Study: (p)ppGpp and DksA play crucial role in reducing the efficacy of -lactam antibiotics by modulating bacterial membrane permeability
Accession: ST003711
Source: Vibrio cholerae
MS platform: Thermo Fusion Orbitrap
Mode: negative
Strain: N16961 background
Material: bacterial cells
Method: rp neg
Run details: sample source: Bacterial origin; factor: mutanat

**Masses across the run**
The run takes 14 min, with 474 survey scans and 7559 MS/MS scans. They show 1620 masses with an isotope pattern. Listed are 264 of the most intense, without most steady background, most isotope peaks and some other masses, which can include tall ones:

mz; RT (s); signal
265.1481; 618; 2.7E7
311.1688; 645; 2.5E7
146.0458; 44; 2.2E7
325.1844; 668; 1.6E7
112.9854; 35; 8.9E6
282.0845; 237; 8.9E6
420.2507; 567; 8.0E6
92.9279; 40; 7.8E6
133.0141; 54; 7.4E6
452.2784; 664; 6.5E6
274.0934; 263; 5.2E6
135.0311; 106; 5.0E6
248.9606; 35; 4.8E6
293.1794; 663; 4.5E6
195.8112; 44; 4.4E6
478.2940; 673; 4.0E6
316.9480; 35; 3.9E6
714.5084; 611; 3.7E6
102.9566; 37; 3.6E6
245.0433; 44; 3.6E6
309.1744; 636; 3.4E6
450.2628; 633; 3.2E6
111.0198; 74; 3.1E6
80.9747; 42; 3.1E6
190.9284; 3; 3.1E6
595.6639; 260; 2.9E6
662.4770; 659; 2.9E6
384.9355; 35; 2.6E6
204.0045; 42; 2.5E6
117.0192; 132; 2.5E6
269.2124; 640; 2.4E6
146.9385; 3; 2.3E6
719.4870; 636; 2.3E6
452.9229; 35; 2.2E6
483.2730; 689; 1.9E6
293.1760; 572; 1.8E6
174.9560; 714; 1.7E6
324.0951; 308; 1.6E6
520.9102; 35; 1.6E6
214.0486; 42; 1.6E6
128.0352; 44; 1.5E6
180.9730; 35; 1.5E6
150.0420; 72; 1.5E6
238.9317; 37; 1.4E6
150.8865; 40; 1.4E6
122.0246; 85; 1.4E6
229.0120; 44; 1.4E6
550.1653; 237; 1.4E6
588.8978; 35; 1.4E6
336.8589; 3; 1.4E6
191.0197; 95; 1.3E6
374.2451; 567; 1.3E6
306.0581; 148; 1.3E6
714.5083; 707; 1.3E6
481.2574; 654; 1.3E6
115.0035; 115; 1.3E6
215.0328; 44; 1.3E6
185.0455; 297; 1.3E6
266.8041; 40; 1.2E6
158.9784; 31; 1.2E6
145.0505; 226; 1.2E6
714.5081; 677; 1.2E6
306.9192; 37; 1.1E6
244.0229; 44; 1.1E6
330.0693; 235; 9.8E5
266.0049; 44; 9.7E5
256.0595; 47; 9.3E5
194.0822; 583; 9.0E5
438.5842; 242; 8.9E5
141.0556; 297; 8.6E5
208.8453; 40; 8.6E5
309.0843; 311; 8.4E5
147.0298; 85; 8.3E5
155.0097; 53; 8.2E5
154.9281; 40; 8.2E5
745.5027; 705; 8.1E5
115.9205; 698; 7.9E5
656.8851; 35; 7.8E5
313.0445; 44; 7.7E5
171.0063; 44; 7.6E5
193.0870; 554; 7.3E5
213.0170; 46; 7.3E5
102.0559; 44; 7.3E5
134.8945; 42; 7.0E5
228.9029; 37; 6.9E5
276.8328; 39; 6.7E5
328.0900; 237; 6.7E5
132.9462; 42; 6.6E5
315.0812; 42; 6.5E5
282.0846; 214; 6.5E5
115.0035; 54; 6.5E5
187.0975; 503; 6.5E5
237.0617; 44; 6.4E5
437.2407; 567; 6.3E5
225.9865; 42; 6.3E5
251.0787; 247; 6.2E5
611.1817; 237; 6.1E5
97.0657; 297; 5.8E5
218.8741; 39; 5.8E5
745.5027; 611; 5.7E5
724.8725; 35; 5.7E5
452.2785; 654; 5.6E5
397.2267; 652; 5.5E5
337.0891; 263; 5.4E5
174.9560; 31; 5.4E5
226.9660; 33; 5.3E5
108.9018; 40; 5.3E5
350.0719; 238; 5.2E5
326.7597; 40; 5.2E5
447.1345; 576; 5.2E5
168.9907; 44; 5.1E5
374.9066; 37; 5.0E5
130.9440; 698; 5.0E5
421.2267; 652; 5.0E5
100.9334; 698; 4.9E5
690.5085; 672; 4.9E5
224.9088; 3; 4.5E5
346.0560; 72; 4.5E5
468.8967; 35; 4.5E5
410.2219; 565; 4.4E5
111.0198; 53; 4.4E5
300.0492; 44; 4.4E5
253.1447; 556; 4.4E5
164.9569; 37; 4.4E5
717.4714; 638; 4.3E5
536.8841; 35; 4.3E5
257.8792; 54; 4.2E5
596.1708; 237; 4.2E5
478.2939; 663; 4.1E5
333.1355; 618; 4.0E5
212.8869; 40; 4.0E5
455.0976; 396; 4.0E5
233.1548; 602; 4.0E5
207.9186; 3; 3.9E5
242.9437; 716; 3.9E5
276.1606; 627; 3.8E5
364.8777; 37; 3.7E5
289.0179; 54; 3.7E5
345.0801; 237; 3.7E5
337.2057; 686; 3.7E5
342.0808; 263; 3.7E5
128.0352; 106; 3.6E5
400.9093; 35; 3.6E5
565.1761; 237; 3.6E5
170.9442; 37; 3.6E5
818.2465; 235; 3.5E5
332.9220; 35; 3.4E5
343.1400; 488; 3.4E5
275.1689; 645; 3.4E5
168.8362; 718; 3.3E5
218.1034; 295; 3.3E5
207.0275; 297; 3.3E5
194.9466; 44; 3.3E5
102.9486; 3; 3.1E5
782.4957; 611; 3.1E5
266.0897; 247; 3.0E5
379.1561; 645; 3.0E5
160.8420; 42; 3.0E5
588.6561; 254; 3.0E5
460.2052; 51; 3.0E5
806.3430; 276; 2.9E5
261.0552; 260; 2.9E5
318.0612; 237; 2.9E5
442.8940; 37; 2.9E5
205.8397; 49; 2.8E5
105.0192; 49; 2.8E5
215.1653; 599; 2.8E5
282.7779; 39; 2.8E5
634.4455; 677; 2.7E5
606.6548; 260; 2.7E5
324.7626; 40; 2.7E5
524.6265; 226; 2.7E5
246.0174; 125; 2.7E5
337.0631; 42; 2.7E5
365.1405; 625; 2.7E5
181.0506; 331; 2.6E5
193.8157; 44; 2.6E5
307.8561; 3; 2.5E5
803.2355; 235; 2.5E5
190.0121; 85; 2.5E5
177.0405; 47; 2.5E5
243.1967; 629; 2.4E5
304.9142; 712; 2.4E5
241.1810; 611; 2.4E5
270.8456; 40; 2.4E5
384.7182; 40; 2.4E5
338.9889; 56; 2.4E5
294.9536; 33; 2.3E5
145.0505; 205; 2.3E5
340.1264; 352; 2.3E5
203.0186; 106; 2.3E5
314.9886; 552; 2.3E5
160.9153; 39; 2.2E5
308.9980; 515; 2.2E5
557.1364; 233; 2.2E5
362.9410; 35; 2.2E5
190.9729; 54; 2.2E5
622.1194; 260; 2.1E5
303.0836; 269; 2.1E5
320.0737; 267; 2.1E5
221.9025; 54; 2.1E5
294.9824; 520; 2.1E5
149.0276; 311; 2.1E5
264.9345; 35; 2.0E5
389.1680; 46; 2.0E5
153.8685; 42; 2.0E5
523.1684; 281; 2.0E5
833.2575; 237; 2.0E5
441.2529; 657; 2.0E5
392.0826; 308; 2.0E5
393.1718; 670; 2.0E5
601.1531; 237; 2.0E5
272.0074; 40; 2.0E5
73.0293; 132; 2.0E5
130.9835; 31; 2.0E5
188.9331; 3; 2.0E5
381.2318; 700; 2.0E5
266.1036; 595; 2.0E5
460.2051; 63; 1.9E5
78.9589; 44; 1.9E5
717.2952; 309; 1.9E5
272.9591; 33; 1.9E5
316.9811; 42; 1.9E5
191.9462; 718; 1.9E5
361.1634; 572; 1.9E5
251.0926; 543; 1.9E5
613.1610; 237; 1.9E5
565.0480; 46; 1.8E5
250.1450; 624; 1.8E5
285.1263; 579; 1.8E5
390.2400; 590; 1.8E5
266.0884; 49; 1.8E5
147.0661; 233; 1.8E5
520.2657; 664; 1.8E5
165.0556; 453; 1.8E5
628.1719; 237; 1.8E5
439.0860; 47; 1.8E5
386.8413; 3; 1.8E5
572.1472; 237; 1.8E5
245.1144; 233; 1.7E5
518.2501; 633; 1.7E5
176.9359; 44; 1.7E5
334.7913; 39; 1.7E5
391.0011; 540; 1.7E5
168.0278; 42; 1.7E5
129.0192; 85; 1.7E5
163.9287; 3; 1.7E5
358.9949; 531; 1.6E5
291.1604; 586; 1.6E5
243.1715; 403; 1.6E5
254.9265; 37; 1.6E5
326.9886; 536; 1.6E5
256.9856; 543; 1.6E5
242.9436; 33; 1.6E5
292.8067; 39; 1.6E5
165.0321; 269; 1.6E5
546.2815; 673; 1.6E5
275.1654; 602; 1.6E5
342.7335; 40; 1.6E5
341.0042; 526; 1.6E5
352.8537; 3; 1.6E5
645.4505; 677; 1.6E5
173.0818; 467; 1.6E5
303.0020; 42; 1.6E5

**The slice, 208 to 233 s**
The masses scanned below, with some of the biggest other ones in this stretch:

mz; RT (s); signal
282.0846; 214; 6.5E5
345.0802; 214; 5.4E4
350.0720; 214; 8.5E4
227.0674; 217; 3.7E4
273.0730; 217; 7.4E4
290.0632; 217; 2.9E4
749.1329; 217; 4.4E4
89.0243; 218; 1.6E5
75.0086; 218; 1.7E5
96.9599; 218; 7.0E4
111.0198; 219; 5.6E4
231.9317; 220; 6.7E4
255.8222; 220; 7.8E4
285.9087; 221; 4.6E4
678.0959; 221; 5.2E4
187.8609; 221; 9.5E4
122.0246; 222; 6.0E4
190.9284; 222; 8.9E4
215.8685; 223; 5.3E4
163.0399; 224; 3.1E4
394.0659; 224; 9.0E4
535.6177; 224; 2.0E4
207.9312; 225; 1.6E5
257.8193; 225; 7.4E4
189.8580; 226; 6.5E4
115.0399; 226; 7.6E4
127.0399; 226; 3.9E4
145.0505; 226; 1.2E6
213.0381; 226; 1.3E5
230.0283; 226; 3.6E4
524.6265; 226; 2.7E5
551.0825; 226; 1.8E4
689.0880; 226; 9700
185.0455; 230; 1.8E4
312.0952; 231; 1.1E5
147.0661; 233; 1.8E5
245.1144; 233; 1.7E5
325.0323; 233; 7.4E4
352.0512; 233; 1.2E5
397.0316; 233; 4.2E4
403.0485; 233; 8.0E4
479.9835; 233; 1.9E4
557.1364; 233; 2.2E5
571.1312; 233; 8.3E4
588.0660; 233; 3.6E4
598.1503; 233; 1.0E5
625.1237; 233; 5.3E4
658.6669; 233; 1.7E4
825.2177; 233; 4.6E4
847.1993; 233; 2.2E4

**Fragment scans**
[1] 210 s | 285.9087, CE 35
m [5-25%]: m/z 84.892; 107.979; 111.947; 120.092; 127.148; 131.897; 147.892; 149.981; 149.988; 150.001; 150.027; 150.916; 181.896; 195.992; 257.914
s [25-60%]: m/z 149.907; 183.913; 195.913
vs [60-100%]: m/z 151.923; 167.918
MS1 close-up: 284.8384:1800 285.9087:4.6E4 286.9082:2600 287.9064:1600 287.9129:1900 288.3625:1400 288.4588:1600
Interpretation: Likely inorganic or metal-containing ion. Estimated probability 0.80.

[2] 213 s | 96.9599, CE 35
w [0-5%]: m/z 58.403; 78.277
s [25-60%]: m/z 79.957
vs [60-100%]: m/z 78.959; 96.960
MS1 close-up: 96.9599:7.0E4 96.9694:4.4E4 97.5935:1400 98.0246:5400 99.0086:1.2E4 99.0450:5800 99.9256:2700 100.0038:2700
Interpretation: Likely inorganic or metal-containing ion. This scan alone may not settle the call. Estimated probability 0.78.

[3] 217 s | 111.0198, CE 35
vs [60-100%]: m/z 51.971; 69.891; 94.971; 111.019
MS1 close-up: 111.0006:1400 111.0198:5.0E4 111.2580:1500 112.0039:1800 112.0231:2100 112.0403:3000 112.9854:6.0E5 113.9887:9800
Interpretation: Tentative composition C4H3N2O2-. Possibly formed in the source. Much of the strong signal is not assigned to this ion.

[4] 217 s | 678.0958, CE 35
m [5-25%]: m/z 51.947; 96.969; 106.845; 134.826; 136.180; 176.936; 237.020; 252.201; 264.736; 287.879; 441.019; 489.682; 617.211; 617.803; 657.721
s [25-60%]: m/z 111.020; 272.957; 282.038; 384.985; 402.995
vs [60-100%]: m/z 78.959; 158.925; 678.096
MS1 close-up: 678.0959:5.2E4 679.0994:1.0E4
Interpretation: Ion formula C20H30N3O19P2-; adduct and structure open.

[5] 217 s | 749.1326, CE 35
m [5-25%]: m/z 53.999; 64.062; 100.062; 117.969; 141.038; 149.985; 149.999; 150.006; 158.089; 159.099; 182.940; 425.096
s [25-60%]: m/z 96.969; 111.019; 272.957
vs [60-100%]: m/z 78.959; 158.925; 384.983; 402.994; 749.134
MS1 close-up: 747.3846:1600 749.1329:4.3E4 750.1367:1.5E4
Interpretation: [M-H]- of C23H36N4O20P2; best candidate, uncertain: UDP-N-acetylmuramoyl-alanine, CC(=O)NC1C(OP(=O)(O)OP(=O)(O)OCC2OC(n3ccc(=O)[nH]c3=O)C(O)C2O)OC(CO)C(O)C1OC(C)C(=O)NC(C)C(=O)O. Estimated probability 0.58. Class: Pyrimidine nucleotides.
Peak assignments: 53.999 = C2NO- | 78.959 = O3P- | 96.969 = H2O4P- | 111.019 = C4H3N2O2- | 272.957 = C5H7O9P2- | 749.134 = C23H35N4O20P2- precursor
Structure candidates for C23H36N4O20P2 [M-H]-, most likely first: UDP-N-acetylmuramoyl-alanine, CC(=O)NC1C(OP(=O)(O)OP(=O)(O)OCC2OC(n3ccc(=O)[nH]c3=O)C(O)C2O)OC(CO)C(O)C1OC(C)C(=O)NC(C)C(=O)O 58% | CC(=O)N(C(=O)C(C)OC1C(N)C(O)OC(CO)C1O)C(C)C(=O)OC1C(COP(=O)(O)OP(=O)(O)O)OC(n2ccc(=O)[nH]c2=O)C1O 6% | something else 36%

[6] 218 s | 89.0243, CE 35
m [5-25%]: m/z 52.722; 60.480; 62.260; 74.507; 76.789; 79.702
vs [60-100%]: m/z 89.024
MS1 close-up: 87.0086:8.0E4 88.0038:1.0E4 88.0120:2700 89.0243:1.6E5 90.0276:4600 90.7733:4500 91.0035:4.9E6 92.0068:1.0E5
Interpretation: Tentative composition C3H5O3-. Possibly formed in the source.

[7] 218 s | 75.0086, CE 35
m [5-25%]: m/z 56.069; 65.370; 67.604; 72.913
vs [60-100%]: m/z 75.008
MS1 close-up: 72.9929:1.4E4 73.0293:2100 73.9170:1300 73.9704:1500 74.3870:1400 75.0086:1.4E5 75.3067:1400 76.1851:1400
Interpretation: Ion formula C2H3O3-; adduct and structure open. This scan alone may not settle the call.

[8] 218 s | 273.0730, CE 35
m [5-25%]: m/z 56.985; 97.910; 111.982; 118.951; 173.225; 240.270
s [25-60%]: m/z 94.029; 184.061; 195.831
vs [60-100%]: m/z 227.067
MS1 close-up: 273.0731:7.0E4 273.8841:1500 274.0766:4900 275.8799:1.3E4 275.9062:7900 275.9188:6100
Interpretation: Ion formula C10H13N2O7-; adduct and structure open. Estimated probability 0.97.
Peak assignments: 94.029 = C5H4NO- | 184.061 = C8H10NO4- | 227.067 = C9H11N2O5-

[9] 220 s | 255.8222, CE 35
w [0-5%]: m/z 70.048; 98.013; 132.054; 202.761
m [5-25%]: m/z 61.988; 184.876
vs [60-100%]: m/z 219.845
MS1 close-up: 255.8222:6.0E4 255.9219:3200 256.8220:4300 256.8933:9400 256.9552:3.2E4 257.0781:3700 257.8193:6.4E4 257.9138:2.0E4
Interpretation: Likely inorganic or metal-containing ion. This scan alone may not settle the call. Estimated probability 0.78.

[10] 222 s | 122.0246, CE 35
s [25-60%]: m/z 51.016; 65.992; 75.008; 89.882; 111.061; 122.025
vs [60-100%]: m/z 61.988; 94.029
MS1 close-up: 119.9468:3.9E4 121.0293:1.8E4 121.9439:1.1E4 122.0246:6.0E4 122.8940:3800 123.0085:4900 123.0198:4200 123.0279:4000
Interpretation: Tentative composition C6H4NO2-. This scan alone may not settle the call. Much of the strong signal is not assigned to this ion.

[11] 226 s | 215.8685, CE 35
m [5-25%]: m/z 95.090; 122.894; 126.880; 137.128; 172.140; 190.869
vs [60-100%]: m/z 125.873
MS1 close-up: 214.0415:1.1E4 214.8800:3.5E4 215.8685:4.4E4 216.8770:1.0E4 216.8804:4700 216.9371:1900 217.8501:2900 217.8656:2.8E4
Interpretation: Likely inorganic or metal-containing ion. This scan alone may not settle the call. Estimated probability 0.78.

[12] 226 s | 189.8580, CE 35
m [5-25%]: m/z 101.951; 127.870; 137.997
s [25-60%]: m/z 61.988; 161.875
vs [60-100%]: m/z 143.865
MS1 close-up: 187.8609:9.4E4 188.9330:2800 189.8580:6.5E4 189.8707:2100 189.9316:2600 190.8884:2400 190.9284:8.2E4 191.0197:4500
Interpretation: Likely inorganic or metal-containing ion. This scan alone may not settle the call. Estimated probability 0.78.

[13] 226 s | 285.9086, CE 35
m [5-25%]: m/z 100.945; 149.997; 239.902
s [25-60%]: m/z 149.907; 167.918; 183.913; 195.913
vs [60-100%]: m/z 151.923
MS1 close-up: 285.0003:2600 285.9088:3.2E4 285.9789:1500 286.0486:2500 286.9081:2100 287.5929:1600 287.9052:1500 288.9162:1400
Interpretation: Likely inorganic or metal-containing ion. Estimated probability 0.80.

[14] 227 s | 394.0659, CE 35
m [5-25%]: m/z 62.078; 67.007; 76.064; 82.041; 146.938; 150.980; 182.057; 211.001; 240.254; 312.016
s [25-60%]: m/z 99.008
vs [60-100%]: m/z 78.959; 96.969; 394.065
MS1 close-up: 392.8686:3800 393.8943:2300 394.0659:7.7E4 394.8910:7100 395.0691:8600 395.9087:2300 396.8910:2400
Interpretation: C12H17N3O10P-; most likely C12H18N3O10P as [M-H]-. No structure assigned. Estimated probability 0.95.
Peak assignments: 67.007 = C3HNO-• | 78.959 = O3P- | 82.041 = C3H4N3- | 96.969 = H2O4P- | 99.008 = C4H3O3- | 150.980 = C3H4O5P- | 182.057 = C7H8N3O3- | 211.001 = C5H8O7P- | 394.065 = C12H17N3O10P- precursor
Structure candidates for C12H18N3O10P [M-H]-, most likely first: O=C(O)CCC(=O)Nc1cncn1C1OC(COP(=O)(O)O)C(O)C1O (in silico) 18% | something else 82%

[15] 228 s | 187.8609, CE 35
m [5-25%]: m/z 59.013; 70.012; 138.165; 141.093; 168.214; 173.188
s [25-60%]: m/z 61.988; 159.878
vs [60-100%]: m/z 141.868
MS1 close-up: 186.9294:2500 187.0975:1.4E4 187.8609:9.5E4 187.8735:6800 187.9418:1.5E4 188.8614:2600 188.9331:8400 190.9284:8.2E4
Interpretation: Likely inorganic or metal-containing ion. This scan alone may not settle the call. Estimated probability 0.78.

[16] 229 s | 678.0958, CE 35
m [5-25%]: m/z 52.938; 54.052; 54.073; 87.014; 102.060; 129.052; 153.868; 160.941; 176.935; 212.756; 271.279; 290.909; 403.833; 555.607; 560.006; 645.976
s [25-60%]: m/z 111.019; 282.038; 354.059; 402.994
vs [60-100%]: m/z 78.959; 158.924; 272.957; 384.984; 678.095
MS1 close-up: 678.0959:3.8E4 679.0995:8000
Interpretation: Ion formula C20H30N3O19P2-; adduct and structure open. Estimated probability 1.00. Class: Pyrimidine nucleotides.
Peak assignments: 78.959 = O3P- | 111.019 = C4H3N2O2- | 272.957 = C5H7O9P2- | 282.038 = C8H13NO8P- | 354.059 = C11H17NO10P- | 678.095 = C20H30N3O19P2- precursor

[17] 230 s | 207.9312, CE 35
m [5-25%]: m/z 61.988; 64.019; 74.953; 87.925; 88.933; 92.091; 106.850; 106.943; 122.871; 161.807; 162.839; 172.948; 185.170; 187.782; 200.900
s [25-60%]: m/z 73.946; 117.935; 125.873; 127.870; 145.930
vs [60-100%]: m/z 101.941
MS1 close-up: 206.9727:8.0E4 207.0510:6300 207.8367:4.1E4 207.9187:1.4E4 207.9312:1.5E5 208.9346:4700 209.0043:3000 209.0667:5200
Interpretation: Likely inorganic or metal-containing ion. Estimated probability 0.80.

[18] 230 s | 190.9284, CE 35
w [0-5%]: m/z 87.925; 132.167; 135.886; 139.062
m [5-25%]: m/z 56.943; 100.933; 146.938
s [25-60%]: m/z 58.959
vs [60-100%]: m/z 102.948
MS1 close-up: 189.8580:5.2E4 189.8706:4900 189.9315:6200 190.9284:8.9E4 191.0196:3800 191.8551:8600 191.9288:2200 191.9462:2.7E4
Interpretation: Likely inorganic or metal-containing ion. Estimated probability 0.80.

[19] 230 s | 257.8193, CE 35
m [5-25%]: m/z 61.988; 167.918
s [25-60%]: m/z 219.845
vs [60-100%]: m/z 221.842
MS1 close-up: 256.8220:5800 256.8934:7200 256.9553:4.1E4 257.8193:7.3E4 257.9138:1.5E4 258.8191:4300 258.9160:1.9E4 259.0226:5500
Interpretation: Likely inorganic or metal-containing ion. Estimated probability 0.80.

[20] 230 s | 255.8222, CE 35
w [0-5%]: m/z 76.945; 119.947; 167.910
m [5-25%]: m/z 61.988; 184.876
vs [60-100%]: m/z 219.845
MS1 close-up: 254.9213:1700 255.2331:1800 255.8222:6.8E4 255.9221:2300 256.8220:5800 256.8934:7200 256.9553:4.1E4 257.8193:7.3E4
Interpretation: Likely inorganic or metal-containing ion. Estimated probability 0.80.

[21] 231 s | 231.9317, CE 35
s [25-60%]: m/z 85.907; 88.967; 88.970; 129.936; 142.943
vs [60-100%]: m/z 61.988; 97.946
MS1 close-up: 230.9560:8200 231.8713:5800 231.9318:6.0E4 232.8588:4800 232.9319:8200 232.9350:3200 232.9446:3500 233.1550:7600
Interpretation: Likely inorganic or metal-containing ion. Estimated probability 0.80.

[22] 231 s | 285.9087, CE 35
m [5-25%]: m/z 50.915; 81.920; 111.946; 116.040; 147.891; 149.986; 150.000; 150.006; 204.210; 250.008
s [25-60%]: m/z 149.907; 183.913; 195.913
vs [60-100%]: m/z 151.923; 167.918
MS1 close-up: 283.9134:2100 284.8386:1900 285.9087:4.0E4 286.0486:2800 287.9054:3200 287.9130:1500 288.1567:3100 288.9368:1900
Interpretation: Likely inorganic or metal-containing ion. Estimated probability 0.80.

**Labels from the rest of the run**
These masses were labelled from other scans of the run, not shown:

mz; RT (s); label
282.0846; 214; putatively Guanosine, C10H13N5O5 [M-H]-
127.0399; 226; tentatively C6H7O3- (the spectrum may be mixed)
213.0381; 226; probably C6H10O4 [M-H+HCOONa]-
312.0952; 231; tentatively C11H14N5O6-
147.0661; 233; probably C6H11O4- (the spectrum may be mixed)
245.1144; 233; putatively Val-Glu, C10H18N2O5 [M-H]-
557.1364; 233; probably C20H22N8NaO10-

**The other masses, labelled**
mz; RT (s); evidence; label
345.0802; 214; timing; probably [M+NO3]- of the molecule that gives 282.0846 (putatively Guanosine)
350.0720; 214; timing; probably [M-H+HCOONa]- of the molecule that gives 282.0846 (putatively Guanosine)
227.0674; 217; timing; probably [M-H]- of the molecule that gives 273.0730 (C9H12N2O5)
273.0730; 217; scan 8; C10H13N2O7-, which with 227.0674 and 290.0632 fits [M+HCOO]- of C9H12N2O5
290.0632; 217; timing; probably [M+NO3]- of the molecule that gives 273.0730 (C9H12N2O5)
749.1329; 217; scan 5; tentatively UDP-N-acetylmuramoyl-alanine, C23H36N4O20P2 [M-H]-
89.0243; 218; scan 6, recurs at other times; tentatively C3H5O3- (perhaps background, or a peak's tail)
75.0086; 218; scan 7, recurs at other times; probably C2H3O3- (perhaps background, or a peak's tail)
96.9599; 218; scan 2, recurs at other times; probably an inorganic or metal-containing ion (perhaps background, or a peak's tail)
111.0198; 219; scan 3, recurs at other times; tentatively C4H3N2O2- (the spectrum may be mixed) (perhaps background, or a peak's tail)
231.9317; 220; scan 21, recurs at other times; probably an inorganic or metal-containing ion (perhaps background, or a peak's tail)
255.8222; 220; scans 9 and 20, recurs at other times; probably an inorganic or metal-containing ion (perhaps background, or a peak's tail)
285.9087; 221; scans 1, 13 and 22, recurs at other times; probably an inorganic or metal-containing ion (perhaps background, or a peak's tail)
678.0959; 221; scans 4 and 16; probably C20H30N3O19P2-
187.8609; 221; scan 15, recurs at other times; probably an inorganic or metal-containing ion (perhaps background, or a peak's tail)
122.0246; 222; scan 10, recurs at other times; tentatively C6H4NO2- (the spectrum may be mixed) (perhaps background, or a peak's tail)
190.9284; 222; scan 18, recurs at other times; probably an inorganic or metal-containing ion (perhaps background, or a peak's tail)
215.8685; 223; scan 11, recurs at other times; probably an inorganic or metal-containing ion (perhaps background, or a peak's tail)
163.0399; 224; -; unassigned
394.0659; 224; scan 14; probably C12H18N3O10P [M-H]-
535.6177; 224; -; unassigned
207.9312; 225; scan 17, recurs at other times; probably an inorganic or metal-containing ion (perhaps background, or a peak's tail)
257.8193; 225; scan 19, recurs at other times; probably an inorganic or metal-containing ion (perhaps background, or a peak's tail)
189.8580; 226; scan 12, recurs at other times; probably an inorganic or metal-containing ion (perhaps background, or a peak's tail)
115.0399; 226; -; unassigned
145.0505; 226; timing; probably [M-H]- of the molecule that gives 213.0381 (C6H10O4)
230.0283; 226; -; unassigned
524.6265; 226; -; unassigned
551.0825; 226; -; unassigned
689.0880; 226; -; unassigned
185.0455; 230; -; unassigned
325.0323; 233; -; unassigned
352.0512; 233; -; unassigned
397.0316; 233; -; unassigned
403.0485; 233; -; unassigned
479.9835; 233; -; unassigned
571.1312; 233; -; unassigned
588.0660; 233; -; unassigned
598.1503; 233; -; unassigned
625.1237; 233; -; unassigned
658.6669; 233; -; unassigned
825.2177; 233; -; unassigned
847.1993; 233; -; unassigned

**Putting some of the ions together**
- At 214 s, 3 masses probably come from one molecule, putatively Guanosine (C10H13N5O5): 282.0846 [M-H]-, 345.0802 [M+NO3]- and 350.0720 [M-H+HCOONa]-.
- At 217 s, 3 masses probably come from one molecule, C9H12N2O5: 273.0730 [M+HCOO]-, 227.0674 [M-H]- and 290.0632 [M+NO3]-.
- At 226 s, 2 masses probably come from one molecule, C6H10O4: 213.0381 [M-H+HCOONa]- and 145.0505 [M-H]-.